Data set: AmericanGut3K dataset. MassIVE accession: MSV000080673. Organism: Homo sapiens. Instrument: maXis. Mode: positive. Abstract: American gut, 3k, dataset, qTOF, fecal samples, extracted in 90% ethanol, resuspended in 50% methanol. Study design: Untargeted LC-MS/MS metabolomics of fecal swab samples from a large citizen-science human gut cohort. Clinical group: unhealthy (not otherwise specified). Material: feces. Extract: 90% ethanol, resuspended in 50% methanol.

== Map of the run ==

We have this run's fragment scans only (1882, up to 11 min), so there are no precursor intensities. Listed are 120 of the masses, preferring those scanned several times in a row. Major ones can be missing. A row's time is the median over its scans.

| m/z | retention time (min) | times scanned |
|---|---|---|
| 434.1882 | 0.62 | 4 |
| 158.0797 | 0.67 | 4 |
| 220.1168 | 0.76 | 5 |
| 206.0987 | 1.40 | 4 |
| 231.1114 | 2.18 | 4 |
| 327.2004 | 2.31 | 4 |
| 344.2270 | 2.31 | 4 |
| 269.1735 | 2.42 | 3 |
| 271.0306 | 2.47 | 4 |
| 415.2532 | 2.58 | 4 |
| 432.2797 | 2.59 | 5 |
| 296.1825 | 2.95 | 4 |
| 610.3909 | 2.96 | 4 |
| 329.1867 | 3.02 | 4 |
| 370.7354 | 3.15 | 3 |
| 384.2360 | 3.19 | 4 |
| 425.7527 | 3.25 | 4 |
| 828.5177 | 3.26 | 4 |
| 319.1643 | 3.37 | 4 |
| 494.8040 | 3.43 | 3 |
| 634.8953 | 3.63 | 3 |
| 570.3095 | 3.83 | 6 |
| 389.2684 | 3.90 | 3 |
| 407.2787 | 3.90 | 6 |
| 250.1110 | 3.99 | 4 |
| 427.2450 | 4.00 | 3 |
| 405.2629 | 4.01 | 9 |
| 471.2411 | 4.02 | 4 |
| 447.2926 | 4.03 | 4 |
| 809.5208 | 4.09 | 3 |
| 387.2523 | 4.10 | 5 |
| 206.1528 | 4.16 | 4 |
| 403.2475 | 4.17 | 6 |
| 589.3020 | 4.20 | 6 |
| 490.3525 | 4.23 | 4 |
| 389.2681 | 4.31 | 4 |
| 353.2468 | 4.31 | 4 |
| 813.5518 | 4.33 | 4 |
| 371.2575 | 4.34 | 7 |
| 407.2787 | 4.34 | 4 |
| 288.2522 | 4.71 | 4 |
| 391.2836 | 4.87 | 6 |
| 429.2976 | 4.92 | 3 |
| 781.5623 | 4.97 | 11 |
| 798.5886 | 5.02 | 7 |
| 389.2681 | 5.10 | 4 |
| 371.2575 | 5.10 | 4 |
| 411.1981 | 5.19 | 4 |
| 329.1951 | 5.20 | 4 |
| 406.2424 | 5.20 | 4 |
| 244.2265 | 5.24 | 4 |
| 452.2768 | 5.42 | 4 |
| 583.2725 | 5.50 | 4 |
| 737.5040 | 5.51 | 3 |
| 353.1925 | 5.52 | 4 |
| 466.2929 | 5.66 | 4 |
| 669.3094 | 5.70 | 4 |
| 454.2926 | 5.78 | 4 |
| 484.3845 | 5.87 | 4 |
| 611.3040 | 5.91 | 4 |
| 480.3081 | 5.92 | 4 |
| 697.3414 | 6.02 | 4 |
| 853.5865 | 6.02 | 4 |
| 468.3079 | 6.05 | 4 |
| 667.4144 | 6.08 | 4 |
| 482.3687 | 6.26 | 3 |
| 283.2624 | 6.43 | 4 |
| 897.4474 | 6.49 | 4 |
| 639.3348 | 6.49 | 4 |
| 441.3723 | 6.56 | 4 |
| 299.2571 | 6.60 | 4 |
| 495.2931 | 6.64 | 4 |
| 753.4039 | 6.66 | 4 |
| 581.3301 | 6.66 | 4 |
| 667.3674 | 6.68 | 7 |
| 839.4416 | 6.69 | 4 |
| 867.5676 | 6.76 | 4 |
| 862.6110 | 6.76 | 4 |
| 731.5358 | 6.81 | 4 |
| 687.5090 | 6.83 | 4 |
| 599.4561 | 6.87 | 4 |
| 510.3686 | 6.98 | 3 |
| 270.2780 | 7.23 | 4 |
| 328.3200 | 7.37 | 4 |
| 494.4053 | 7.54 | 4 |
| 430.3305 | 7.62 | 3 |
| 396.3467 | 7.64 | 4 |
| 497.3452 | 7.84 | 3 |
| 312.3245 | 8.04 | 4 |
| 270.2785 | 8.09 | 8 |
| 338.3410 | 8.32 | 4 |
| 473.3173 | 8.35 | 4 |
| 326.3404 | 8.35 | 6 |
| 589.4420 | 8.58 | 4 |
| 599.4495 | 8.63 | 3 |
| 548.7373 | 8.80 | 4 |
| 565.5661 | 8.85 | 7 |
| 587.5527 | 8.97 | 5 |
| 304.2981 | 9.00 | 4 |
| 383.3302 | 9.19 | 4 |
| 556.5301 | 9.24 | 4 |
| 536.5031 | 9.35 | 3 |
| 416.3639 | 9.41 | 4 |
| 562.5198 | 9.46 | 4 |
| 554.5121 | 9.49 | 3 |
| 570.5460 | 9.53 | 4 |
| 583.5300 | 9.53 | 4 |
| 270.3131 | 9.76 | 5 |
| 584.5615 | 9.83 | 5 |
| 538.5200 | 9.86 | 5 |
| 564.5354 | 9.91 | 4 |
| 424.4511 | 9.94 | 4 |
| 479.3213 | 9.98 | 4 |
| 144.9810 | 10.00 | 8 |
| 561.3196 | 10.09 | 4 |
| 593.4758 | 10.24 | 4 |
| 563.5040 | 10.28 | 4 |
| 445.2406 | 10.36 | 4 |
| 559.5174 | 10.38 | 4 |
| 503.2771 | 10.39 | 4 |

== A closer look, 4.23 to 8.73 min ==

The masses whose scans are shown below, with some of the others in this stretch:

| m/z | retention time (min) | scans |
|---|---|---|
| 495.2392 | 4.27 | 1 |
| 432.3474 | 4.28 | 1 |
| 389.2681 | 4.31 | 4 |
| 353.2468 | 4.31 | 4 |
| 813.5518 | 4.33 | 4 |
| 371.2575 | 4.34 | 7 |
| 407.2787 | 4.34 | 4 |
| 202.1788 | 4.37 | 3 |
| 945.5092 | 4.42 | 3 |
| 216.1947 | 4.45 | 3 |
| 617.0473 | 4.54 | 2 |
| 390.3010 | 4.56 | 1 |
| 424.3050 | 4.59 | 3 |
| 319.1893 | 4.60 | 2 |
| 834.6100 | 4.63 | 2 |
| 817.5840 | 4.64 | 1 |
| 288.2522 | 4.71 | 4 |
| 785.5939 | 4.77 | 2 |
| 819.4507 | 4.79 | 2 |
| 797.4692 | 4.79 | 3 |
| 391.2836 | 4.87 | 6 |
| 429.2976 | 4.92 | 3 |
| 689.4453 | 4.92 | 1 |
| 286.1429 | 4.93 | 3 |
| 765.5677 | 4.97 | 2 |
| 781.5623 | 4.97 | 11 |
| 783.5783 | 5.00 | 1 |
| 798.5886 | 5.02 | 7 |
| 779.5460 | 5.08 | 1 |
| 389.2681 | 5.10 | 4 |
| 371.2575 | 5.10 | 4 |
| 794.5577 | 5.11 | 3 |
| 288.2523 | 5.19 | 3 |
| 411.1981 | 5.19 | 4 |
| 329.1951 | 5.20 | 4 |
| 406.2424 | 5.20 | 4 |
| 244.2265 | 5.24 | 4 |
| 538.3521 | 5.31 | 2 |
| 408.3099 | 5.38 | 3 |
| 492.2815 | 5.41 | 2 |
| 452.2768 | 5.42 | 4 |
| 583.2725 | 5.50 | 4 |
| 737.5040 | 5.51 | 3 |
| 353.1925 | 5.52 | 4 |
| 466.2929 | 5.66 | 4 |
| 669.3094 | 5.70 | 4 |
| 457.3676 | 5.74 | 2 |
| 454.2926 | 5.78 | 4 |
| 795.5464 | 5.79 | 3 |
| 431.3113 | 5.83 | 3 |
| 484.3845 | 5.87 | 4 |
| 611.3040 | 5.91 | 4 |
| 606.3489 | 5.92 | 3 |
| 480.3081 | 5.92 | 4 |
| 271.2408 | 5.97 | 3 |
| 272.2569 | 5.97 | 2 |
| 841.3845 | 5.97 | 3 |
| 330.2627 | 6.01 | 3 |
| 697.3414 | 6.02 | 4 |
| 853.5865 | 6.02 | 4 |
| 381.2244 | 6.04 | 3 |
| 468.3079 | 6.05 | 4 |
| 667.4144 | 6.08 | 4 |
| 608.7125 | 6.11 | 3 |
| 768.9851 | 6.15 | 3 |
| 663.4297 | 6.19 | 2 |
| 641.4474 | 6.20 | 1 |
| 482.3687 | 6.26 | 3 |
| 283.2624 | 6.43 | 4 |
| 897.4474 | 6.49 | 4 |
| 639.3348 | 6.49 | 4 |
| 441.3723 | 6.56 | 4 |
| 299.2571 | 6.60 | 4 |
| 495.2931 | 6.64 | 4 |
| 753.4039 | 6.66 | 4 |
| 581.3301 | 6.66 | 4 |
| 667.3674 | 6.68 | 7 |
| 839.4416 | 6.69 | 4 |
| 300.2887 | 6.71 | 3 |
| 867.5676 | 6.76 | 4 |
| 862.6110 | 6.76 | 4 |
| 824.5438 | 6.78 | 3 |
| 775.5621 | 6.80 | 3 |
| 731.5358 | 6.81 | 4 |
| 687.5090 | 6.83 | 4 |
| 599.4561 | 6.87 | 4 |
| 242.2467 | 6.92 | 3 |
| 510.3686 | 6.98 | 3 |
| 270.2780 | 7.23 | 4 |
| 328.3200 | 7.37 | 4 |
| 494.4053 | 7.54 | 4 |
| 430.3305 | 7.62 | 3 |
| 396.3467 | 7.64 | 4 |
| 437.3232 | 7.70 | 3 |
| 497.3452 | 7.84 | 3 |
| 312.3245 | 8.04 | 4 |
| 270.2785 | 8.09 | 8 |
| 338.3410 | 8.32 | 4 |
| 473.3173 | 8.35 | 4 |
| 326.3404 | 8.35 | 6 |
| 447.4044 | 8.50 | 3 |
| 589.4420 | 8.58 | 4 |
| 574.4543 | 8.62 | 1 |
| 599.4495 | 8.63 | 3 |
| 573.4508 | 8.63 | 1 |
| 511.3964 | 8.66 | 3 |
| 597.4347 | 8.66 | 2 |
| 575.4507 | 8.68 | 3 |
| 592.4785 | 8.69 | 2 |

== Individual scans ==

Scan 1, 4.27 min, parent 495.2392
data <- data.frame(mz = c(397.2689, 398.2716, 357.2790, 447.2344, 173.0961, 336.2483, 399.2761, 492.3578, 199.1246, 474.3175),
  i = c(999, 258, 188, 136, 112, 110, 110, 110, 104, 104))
Neutral losses: CH4S to 447.2344.

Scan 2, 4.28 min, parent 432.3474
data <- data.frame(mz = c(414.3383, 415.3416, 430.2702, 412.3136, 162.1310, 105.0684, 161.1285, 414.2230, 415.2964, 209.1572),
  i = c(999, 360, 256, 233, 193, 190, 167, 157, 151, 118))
Tentative composition C27H46NO3+.

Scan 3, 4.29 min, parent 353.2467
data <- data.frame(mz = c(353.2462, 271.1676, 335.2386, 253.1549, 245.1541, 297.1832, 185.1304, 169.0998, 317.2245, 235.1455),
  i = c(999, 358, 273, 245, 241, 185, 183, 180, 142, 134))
Composition C24H33O2+; not identified further. Class: Steroids and steroid derivatives. May be an in-source fragment.
Peak assignments:
  m/z 353.2462 C24H33O2+ precursor
  m/z 317.2245 C24H29+
  m/z 297.1832 C20H25O2+
  m/z 271.1676 C18H23O2+
  m/z 235.1455 C18H19+
  m/z 185.1304 C14H17+
  m/z 169.0998 C13H13+

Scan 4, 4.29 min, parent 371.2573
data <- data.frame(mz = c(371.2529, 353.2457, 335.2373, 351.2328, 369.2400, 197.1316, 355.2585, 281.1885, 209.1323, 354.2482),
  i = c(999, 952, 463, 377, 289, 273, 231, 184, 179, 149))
Likely formula C24H38O5 ([M+H-2H2O]+, ion C24H35O3+).

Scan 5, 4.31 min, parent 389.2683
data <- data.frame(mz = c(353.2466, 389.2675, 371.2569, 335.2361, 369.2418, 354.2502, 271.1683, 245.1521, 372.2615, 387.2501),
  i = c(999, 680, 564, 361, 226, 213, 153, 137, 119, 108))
Elutes with scan 4, and together they fit one molecule, C24H38O5, as [M+H-2H2O]+ there and [M+H-H2O]+ here. So this ion is probably C24H37O4+.
Peak assignments:
  m/z 389.2675 C24H37O4+ precursor
  m/z 371.2569 C24H35O3+
  m/z 353.2466 C24H33O2+
  m/z 335.2361 C24H31O+
  m/z 271.1683 C18H23O2+
  m/z 245.1521 C16H21O2+

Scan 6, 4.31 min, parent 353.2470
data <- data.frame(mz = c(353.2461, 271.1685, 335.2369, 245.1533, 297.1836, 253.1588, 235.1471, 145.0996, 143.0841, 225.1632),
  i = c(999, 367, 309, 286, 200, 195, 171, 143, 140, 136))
Composition C24H33O2+; not identified further. Class: Steroids and steroid derivatives. May be an in-source fragment.
Peak assignments:
  m/z 353.2461 C24H33O2+ precursor
  m/z 297.1836 C20H25O2+
  m/z 271.1685 C18H23O2+
  m/z 245.1533 C16H21O2+
  m/z 235.1471 C18H19+
  m/z 225.1632 C17H21+
  m/z 145.0996 C11H13+
  m/z 143.0841 C11H11+

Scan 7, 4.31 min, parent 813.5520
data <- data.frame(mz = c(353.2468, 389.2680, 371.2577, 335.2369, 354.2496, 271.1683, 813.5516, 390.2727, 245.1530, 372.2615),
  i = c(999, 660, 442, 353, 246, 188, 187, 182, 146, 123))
Elutes with scan 4, and together they fit one molecule, C24H38O5, as [M+H-2H2O]+ there and [2M+H]+ here. That would make the ion C48H77O10+.
Peak assignments:
  m/z 813.5516 C48H77O10+ precursor
  m/z 389.2680 C24H37O4+
  m/z 353.2468 C24H33O2+
  m/z 271.1683 C18H23O2+
  m/z 245.1530 C16H21O2+

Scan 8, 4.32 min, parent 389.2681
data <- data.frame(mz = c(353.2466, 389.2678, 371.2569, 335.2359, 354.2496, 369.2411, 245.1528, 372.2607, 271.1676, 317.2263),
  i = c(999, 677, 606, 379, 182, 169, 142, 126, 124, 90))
Comes out with scan 4, and the two masses fit one molecule, C24H38O5, as [M+H-2H2O]+ there and [M+H-H2O]+ here. The ion is then C24H37O4+.
Peak assignments:
  m/z 389.2678 C24H37O4+ precursor
  m/z 371.2569 C24H35O3+
  m/z 353.2466 C24H33O2+
  m/z 335.2359 C24H31O+
  m/z 271.1676 C18H23O2+
  m/z 245.1528 C16H21O2+

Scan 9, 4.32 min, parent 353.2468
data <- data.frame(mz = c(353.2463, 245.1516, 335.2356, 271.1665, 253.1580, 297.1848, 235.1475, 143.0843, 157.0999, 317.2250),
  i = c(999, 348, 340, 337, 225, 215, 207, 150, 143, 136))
Composition C24H33O2+; not identified further. Class: Steroids and steroid derivatives. May be an in-source fragment.
Peak assignments:
  m/z 353.2463 C24H33O2+ precursor
  m/z 335.2356 C24H31O+
  m/z 317.2250 C24H29+
  m/z 271.1665 C18H23O2+
  m/z 253.1580 C18H21O+
  m/z 245.1516 C16H21O2+
  m/z 235.1475 C18H19+
  m/z 157.0999 C12H13+
  m/z 143.0843 C11H11+

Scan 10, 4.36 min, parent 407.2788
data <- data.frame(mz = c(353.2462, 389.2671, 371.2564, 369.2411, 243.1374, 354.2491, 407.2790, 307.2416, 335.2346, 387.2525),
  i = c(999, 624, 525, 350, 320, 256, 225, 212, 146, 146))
Elutes with scan 4, and together they fit one molecule, C24H38O5, as [M+H-2H2O]+ there and [M+H]+ here. [M+H]+ of C24H38O5. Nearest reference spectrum 3-alpha-7-beta-12-keto, CC(CCC(=O)O)C1CCC2C3C(O)CC4CC(O)CCC4(C)C3CC(=O)C12C; the fit is partial, so an isomer is as likely. Class: Lipids and lipid-like molecules / Steroids and steroid derivatives.
Peak assignments:
  m/z 407.2790 C24H39O5+ precursor
  m/z 389.2671 C24H37O4+
  m/z 371.2564 C24H35O3+
  m/z 353.2462 C24H33O2+
  m/z 335.2346 C24H31O+
  m/z 307.2416 C23H31+

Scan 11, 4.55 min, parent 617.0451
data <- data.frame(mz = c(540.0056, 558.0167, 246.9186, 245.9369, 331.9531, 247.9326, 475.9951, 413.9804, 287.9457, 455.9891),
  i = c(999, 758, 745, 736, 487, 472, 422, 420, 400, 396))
Reads as inorganic or metal-containing ion.

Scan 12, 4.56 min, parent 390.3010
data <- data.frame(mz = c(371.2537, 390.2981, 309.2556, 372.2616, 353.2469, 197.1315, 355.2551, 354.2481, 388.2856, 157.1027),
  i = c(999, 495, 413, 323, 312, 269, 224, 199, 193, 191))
Tentative composition C24H40NO3+. A better scan would help confirm this. Much of the strong signal is not assigned to this ion.

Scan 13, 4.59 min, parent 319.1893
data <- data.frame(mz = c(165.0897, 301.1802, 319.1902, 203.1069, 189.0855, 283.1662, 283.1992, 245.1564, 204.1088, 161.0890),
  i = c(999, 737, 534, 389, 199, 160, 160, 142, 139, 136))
Composition C19H27O4+; not identified further.

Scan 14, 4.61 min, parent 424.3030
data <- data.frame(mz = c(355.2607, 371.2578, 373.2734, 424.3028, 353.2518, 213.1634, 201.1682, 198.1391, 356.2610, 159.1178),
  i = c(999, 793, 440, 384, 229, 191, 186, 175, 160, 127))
Tentative composition C24H42NO5+.

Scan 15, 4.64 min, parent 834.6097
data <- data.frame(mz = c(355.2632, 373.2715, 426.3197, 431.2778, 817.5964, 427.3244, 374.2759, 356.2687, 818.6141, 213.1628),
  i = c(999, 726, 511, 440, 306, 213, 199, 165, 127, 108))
Composition C48H84NO10+; not identified further. Class: Steroids and steroid derivatives.
Peak assignments:
  m/z 817.5964 C48H83NO9+•
  m/z 431.2778 C26H39O5+
  m/z 426.3197 C24H44NO5+
  m/z 373.2715 C24H37O3+
  m/z 213.1628 C16H21+

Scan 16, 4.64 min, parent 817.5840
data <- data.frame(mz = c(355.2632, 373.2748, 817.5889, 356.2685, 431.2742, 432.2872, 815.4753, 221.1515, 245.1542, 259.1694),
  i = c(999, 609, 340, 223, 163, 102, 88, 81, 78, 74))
Tentative composition C48H81O10+.

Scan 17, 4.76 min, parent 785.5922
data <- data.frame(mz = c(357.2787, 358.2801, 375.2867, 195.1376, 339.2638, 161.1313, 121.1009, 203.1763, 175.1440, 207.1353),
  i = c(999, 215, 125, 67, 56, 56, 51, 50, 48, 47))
Composition C48H81O8+; not identified further. A better scan would help confirm this.

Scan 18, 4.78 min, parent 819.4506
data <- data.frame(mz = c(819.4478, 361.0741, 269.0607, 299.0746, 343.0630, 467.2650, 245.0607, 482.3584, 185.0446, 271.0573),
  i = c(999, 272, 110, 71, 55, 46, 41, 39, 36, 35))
Likely formula C42H68O14 ([M+Na]+, ion C42H68NaO14+).
Peak assignments:
  m/z 819.4478 C42H68NaO14+ precursor
  m/z 482.3584 C28H50O6+•
  m/z 361.0741 C14H17O11+
  m/z 299.0746 C13H15O8+
  m/z 269.0607 C10H14NaO7+
  m/z 245.0607 C8H14NaO7+
Structure candidates for C42H68O14 [M+Na]+, most likely first:
  Soyasaponin III, CC1(C)CC(O)C2(C)CCC3(C)C(=CCC4C5(C)CCC(OC6OC(C(=O)O)C(O)C(O)C6OC6OC(CO)C(O)C(O)C6O)C(C)(CO)C5CCC43C)C2C1 39%
  CC1(C)CC2C3=CCC4C5(C)CCC(OC6OC(C(=O)O)C(O)C(O)C6OC6OC(CO)C(O)C(O)C6O)C(C)(CO)C5CCC4(C)C3(C)CCC2(C)CC1O 5%
  other 56%

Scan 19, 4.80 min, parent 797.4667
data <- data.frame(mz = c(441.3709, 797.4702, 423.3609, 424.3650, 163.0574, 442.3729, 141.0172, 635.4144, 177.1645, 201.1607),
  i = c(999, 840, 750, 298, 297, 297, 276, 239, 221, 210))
Elutes with scan 18, and together they fit one molecule, C42H68O14, as [M+Na]+ there and [M+H]+ here. From this scan alone: Unassigned.

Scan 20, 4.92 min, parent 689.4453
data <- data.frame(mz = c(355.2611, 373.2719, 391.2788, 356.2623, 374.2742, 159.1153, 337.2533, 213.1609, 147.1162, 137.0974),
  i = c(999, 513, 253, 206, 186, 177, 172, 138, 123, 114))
Fragments with one fitting formula: 159.1153 C12H15+, 147.1162 C11H15+.

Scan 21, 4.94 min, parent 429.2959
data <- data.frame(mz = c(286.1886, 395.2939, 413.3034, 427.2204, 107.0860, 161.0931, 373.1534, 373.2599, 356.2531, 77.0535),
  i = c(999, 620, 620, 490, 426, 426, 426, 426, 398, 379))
Tentative composition C27H41O4+. A better scan would help confirm this.

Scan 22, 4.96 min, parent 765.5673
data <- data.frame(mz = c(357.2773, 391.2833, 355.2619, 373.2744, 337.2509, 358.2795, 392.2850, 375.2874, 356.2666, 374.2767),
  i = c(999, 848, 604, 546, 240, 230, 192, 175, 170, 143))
Tentative composition C48H77O7+.
Peak assignments:
  m/z 391.2833 C24H39O4+
  m/z 375.2874 C24H39O3+
  m/z 357.2773 C24H37O2+
  m/z 355.2619 C24H35O2+
  m/z 337.2509 C24H33O+

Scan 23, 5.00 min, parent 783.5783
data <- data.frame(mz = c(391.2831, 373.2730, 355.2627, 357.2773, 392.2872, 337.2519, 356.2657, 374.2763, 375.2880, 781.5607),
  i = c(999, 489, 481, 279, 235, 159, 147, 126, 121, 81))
Tentative composition C48H79O8+.
Peak assignments:
  m/z 391.2831 C24H39O4+
  m/z 375.2880 C24H39O3+
  m/z 373.2730 C24H37O3+
  m/z 357.2773 C24H37O2+
  m/z 355.2627 C24H35O2+
  m/z 337.2519 C24H33O+
Structure candidates for C48H78O8 [M+H]+, most likely first:
  CC(CCC(=O)OC1CCC2(C)C(C1)CC(O)C1C2CC(O)C2(C)C(C(C)CCC(=O)O)CCC12)C1CCC2C3CCC4CC(O)CCC4(C)C3CC(O)C12C 29%
  CC(CCC(=O)O)C1CCC2C3C(O)CC4CC(OC(=O)CCC(C)C5CCC6C7C(O)CC8CC(O)CCC8(C)C7CC(O)C56C)CCC4(C)C3CCC12C 14%
  CC(CCC(=O)OC1CCC2(C)C(C1)CC(O)C1C2CC(O)C2(C)C(C(C)CCC(=O)O)CCC12)C1CCC2C3C(O)CC4CC(O)CCC4(C)C3CCC12C 4%
  other 53%

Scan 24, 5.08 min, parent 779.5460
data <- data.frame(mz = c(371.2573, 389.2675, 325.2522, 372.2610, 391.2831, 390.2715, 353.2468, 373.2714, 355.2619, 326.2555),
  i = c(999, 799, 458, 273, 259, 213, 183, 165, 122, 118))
Unknown.

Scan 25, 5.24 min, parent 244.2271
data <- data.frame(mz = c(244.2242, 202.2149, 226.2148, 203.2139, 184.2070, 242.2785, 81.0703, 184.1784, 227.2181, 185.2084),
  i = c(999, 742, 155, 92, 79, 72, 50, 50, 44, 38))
Likely formula C14H29NO2 ([M+H]+, ion C14H30NO2+). A better scan would help confirm this.
Peak assignments:
  m/z 244.2242 C14H30NO2+ precursor
  m/z 226.2148 C14H28NO+
  m/z 202.2149 C12H28NO+
  m/z 81.0703 C6H9+
Structure candidates for C14H29NO2 [M+H]+, most likely first:
  N-lauroylethanolamine, CCCCCCCCCCCC(=O)NCCO 31%
  other 69%

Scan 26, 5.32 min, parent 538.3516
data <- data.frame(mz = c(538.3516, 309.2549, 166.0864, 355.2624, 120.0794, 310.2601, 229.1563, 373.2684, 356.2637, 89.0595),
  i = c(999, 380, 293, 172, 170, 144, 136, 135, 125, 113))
Composition C33H48NO5+; not identified further. A better scan would help confirm this.

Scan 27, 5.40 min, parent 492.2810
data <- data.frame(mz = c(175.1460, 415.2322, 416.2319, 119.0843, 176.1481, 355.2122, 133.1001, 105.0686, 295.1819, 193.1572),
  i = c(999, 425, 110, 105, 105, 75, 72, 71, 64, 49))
Likely formula C23H38O10 ([M+NH4]+, ion C23H42NO10+). Class: Carboxylic acids and derivatives.
Peak assignments:
  m/z 193.1572 C13H21O+
  m/z 175.1460 C13H19+
  m/z 133.1001 C10H13+
  m/z 119.0843 C9H11+
  m/z 105.0686 C8H9+
Structure candidates for C23H38O10 [M+NH4]+, most likely first:
  (4,6,7,9-tetraacetyloxy-5-propyldecan-2-yl) acetate, CCCC(C(CC(C)OC(C)=O)OC(C)=O)C(OC(C)=O)C(CC(C)OC(C)=O)OC(C)=O 9%
  CCCC(CC(CC(CC(CC(C)OC(C)=O)OC(C)=O)OC(C)=O)OC(C)=O)OC(C)=O (in silico) 5%
  other 86%

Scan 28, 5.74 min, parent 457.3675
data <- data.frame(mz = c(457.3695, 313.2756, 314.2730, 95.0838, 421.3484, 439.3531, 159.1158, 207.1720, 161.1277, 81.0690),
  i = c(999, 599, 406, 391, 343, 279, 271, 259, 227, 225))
Neutral losses: H2O to 439.3531. Fragments with one fitting formula: 159.1158 C12H15+, 81.0690 C6H9+.

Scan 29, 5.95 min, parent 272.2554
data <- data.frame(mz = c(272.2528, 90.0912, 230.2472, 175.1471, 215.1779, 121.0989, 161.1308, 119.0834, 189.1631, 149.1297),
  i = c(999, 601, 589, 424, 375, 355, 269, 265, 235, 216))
No confident match or formula.

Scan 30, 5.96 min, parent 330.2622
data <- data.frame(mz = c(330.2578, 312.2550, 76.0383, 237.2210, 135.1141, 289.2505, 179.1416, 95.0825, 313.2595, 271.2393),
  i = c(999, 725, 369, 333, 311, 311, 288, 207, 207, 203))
Composition C18H36NO4+; not identified further.

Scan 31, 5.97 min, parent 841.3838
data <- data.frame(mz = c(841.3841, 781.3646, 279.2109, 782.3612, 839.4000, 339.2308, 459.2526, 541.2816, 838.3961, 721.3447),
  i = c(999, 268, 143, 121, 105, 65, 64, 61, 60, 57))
Tentative composition C41H54N8NaO10+. A better scan would help confirm this.
Peak assignments:
  m/z 841.3841 C41H54N8NaO10+ precursor
  m/z 781.3646 C41H49N8O8+
  m/z 279.2109 C10H27N6O3+

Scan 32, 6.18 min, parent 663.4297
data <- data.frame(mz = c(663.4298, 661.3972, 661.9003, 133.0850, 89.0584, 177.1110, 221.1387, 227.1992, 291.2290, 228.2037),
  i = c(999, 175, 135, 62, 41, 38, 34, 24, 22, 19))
Fragments with one fitting formula: 89.0584 C4H9O2+.

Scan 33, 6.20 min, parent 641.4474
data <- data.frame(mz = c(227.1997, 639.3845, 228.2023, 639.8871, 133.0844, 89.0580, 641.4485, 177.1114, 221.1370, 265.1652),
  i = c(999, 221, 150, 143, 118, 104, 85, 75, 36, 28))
Likely CCCCCCCCCCCC(=O)OCCOCCOCCOCCOCCOCCOCCOCCOCCOCCO or a close isomer (C32H64O12, [M+H]+). Class: Fatty Acyls.
Peak assignments:
  m/z 641.4485 C32H65O12+ precursor
  m/z 227.1997 C14H27O2+
  m/z 177.1114 C8H17O4+
  m/z 133.0844 C6H13O3+
  m/z 89.0580 C4H9O2+

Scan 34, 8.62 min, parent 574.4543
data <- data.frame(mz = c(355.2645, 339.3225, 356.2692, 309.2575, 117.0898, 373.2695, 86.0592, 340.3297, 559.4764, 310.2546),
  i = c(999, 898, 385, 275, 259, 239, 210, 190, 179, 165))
Tentative composition C36H61O5+. The selected precursor is its M+1 isotope peak.

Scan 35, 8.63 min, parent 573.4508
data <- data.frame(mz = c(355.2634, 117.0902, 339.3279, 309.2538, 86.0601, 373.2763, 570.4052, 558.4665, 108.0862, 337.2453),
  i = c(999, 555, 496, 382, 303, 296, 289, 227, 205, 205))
Composition C36H61O5+; not identified further. A better scan would help confirm this.

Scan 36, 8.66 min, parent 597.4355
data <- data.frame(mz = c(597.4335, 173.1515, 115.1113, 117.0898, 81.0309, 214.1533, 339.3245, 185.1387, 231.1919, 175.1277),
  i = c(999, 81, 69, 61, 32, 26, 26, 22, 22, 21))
Fragments with one fitting formula: 115.1113 C7H15O+.

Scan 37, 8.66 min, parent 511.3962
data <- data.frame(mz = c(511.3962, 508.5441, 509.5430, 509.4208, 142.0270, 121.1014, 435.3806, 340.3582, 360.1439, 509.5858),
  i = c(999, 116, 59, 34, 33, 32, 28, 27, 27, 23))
Tentative composition C28H56NaO6+. A better scan would help confirm this.

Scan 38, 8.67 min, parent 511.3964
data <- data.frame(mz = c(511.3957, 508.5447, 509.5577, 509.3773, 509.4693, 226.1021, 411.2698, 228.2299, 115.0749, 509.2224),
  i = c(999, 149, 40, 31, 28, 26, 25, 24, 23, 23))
Tentative composition C28H56NaO6+. A better scan would help confirm this.

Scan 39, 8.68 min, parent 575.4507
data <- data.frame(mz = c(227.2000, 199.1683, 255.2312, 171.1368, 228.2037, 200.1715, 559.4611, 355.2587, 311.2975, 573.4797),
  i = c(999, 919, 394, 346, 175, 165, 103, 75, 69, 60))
Tentative composition C32H63O8+. A better scan would help confirm this.
Peak assignments:
  m/z 255.2312 C16H31O2+
  m/z 227.2000 C14H27O2+
  m/z 199.1683 C12H23O2+
  m/z 171.1368 C10H19O2+

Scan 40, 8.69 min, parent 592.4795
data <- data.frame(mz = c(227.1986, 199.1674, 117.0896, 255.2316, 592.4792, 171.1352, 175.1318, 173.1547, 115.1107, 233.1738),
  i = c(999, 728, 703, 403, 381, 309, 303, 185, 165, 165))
Tentative composition C32H66NO8+. This ion alone may not settle the call.
Peak assignments:
  m/z 592.4792 C32H66NO8+ precursor
  m/z 233.1738 C12H25O4+
  m/z 227.1986 C14H27O2+
  m/z 199.1674 C12H23O2+
  m/z 175.1318 C9H19O3+
  m/z 117.0896 C6H13O2+
  m/z 115.1107 C7H15O+

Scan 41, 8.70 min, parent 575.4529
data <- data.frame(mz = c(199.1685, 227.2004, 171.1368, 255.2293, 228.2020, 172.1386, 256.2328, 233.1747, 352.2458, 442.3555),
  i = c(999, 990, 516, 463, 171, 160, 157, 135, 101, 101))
Composition C32H63O8+; not identified further. A better scan would help confirm this.
Peak assignments:
  m/z 255.2293 C16H31O2+
  m/z 199.1685 C12H23O2+
  m/z 171.1368 C10H19O2+
Structure candidates for C32H62O8 [M+H]+, most likely first:
  CCCCCCCCCCCC(=O)OCCOCCOCCOCCOCCOC(=O)CCCCCCCCC 10%
  other 90%

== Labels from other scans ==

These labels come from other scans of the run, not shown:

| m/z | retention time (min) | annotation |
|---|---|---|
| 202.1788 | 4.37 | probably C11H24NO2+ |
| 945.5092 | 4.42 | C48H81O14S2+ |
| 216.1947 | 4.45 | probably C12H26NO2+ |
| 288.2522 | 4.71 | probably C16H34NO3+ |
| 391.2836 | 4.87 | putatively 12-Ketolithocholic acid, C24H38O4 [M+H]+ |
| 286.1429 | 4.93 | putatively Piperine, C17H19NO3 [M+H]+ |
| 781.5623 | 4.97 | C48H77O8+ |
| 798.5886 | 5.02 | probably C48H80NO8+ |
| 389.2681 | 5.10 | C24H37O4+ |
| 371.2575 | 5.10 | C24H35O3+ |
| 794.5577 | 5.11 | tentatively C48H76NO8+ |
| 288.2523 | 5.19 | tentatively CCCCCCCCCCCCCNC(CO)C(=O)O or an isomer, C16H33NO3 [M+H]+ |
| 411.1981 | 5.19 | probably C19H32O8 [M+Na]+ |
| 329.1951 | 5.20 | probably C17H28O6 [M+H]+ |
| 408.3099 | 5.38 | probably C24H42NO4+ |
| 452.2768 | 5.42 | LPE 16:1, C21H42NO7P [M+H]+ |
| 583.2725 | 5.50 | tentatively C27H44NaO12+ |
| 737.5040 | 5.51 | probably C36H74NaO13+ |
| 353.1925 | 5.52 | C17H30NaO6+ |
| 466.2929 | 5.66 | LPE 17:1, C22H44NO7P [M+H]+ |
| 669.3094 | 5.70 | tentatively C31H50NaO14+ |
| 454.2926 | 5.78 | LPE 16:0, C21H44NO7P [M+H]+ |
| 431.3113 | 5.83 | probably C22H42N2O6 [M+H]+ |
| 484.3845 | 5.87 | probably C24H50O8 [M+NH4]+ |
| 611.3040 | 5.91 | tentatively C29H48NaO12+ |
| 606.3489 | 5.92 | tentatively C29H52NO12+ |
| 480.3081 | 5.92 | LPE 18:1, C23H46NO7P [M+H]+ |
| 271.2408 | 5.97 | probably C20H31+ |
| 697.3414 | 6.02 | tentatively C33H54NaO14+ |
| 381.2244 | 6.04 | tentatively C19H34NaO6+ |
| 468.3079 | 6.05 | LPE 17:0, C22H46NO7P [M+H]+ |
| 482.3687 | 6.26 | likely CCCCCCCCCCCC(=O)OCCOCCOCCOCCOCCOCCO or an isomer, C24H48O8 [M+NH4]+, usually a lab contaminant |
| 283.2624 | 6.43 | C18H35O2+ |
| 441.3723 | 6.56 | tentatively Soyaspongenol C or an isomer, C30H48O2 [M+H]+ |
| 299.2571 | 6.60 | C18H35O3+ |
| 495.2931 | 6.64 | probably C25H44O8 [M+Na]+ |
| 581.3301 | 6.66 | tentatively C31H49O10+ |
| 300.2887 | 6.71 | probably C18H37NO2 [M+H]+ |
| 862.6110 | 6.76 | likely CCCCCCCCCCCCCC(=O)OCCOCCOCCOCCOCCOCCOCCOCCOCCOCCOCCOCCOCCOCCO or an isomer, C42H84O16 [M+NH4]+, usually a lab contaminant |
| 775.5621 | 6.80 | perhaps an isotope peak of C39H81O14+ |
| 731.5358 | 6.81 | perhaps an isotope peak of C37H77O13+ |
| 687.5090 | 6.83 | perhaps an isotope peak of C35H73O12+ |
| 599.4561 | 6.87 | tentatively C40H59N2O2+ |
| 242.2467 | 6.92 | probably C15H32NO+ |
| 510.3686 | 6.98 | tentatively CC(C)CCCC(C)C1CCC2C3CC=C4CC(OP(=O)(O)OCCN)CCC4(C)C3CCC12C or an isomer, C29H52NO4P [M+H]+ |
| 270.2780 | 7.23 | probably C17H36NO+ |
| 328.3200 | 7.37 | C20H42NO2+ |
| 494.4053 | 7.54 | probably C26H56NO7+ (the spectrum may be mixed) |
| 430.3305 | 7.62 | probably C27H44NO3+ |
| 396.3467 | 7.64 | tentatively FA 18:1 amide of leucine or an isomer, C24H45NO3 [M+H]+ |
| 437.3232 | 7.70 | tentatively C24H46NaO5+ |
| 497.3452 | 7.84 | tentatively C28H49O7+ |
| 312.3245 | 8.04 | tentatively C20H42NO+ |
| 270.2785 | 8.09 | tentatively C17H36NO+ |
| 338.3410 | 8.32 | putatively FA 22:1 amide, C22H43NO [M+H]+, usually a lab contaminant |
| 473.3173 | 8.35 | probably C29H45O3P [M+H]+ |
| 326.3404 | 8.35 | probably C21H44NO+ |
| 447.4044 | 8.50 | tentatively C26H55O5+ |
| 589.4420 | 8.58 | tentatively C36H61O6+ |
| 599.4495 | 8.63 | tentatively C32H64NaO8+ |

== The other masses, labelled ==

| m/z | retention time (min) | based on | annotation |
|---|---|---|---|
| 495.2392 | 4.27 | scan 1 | unassigned |
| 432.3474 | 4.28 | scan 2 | tentatively C27H46NO3+ |
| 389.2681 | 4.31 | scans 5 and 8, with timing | probably [M+H-H2O]+ of the molecule that gives 407.2787 (tentatively 3-alpha-7-beta-12-keto or an isomer) |
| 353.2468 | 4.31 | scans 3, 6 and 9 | C24H33O2+ |
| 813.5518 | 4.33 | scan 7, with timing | probably [2M+H]+ of the molecule that gives 407.2787 (tentatively 3-alpha-7-beta-12-keto or an isomer) |
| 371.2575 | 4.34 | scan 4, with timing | probably [M+H-2H2O]+ of the molecule that gives 407.2787 (tentatively 3-alpha-7-beta-12-keto or an isomer) |
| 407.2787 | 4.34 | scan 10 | tentatively 3-alpha-7-beta-12-keto or an isomer, C24H38O5 [M+H]+ |
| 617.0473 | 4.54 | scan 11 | probably an inorganic or metal-containing ion |
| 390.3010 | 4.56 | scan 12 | tentatively C24H40NO3+ (the spectrum may be mixed) |
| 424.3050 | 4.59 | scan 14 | tentatively C24H42NO5+ |
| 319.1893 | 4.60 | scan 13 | probably C19H27O4+ |
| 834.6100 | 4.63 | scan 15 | C48H84NO10+ |
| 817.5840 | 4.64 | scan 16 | tentatively C48H81O10+ |
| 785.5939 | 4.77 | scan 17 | probably C48H81O8+ |
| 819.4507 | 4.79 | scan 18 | probably C42H68O14 [M+Na]+ |
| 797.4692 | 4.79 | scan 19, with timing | probably [M+H]+ of the molecule that gives 819.4507 (C42H68O14) |
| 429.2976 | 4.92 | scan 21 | tentatively C27H41O4+ |
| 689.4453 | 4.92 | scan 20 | unassigned |
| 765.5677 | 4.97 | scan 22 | tentatively C48H77O7+ |
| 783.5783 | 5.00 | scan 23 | tentatively C48H79O8+ |
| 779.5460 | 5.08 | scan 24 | unassigned |
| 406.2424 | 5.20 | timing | probably [M+NH4]+ of the molecule that gives 411.1981 (C19H32O8) |
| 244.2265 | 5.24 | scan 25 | probably C14H29NO2 [M+H]+ |
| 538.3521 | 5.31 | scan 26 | probably C33H48NO5+ |
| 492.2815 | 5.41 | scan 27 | probably C23H38O10 [M+NH4]+ |
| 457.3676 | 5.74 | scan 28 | unassigned |
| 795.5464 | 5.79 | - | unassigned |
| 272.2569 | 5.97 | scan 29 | unassigned |
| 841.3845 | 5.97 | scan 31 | tentatively C41H54N8NaO10+ |
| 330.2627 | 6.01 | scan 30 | probably C18H36NO4+ |
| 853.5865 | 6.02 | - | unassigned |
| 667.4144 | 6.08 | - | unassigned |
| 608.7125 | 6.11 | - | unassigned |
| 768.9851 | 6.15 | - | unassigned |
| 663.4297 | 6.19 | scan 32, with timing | probably [M+Na]+ of the molecule that gives 641.4474 (C32H64O12), usually a lab contaminant |
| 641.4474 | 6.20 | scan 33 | likely CCCCCCCCCCCC(=O)OCCOCCOCCOCCOCCOCCOCCOCCOCCOCCO or an isomer, C32H64O12 [M+H]+, usually a lab contaminant |
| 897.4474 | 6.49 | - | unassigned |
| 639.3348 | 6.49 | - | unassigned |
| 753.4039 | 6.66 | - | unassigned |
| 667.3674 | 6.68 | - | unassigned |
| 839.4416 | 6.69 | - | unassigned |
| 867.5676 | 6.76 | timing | probably [M+Na]+ of the molecule that gives 862.6110 (C42H84O16), usually a lab contaminant |
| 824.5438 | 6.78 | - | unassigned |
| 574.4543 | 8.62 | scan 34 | perhaps an isotope peak of C36H61O5+ |
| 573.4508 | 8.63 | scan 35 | probably C36H61O5+ |
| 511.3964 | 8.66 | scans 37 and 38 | tentatively C28H56NaO6+ |
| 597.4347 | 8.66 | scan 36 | unassigned |
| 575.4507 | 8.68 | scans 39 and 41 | tentatively C32H63O8+ |
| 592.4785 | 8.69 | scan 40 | tentatively C32H66NO8+ |

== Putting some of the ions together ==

- At 4.34 min, 4 masses probably come from one molecule, tentatively 3-alpha-7-beta-12-keto or an isomer (C24H38O5): 407.2787 [M+H]+, 389.2681 [M+H-H2O]+, 371.2575 [M+H-2H2O]+ and 813.5518 [2M+H]+.
- At 4.79 min, 2 masses probably come from one molecule, C42H68O14: 819.4507 [M+Na]+ and 797.4692 [M+H]+.
- At 5.19 min, 2 masses probably come from one molecule, C19H32O8: 411.1981 [M+Na]+ and 406.2424 [M+NH4]+.
- At 6.20 min, 2 masses probably come from one molecule, likely CCCCCCCCCCCC(=O)OCCOCCOCCOCCOCCOCCOCCOCCOCCOCCO or an isomer (C32H64O12), usually a lab contaminant: 641.4474 [M+H]+ and 663.4297 [M+Na]+.
- At 6.76 min, 2 masses probably come from one molecule, likely CCCCCCCCCCCCCC(=O)OCCOCCOCCOCCOCCOCCOCCOCCOCCOCCOCCOCCOCCOCCO or an isomer (C42H84O16), usually a lab contaminant: 862.6110 [M+NH4]+ and 867.5676 [M+Na]+.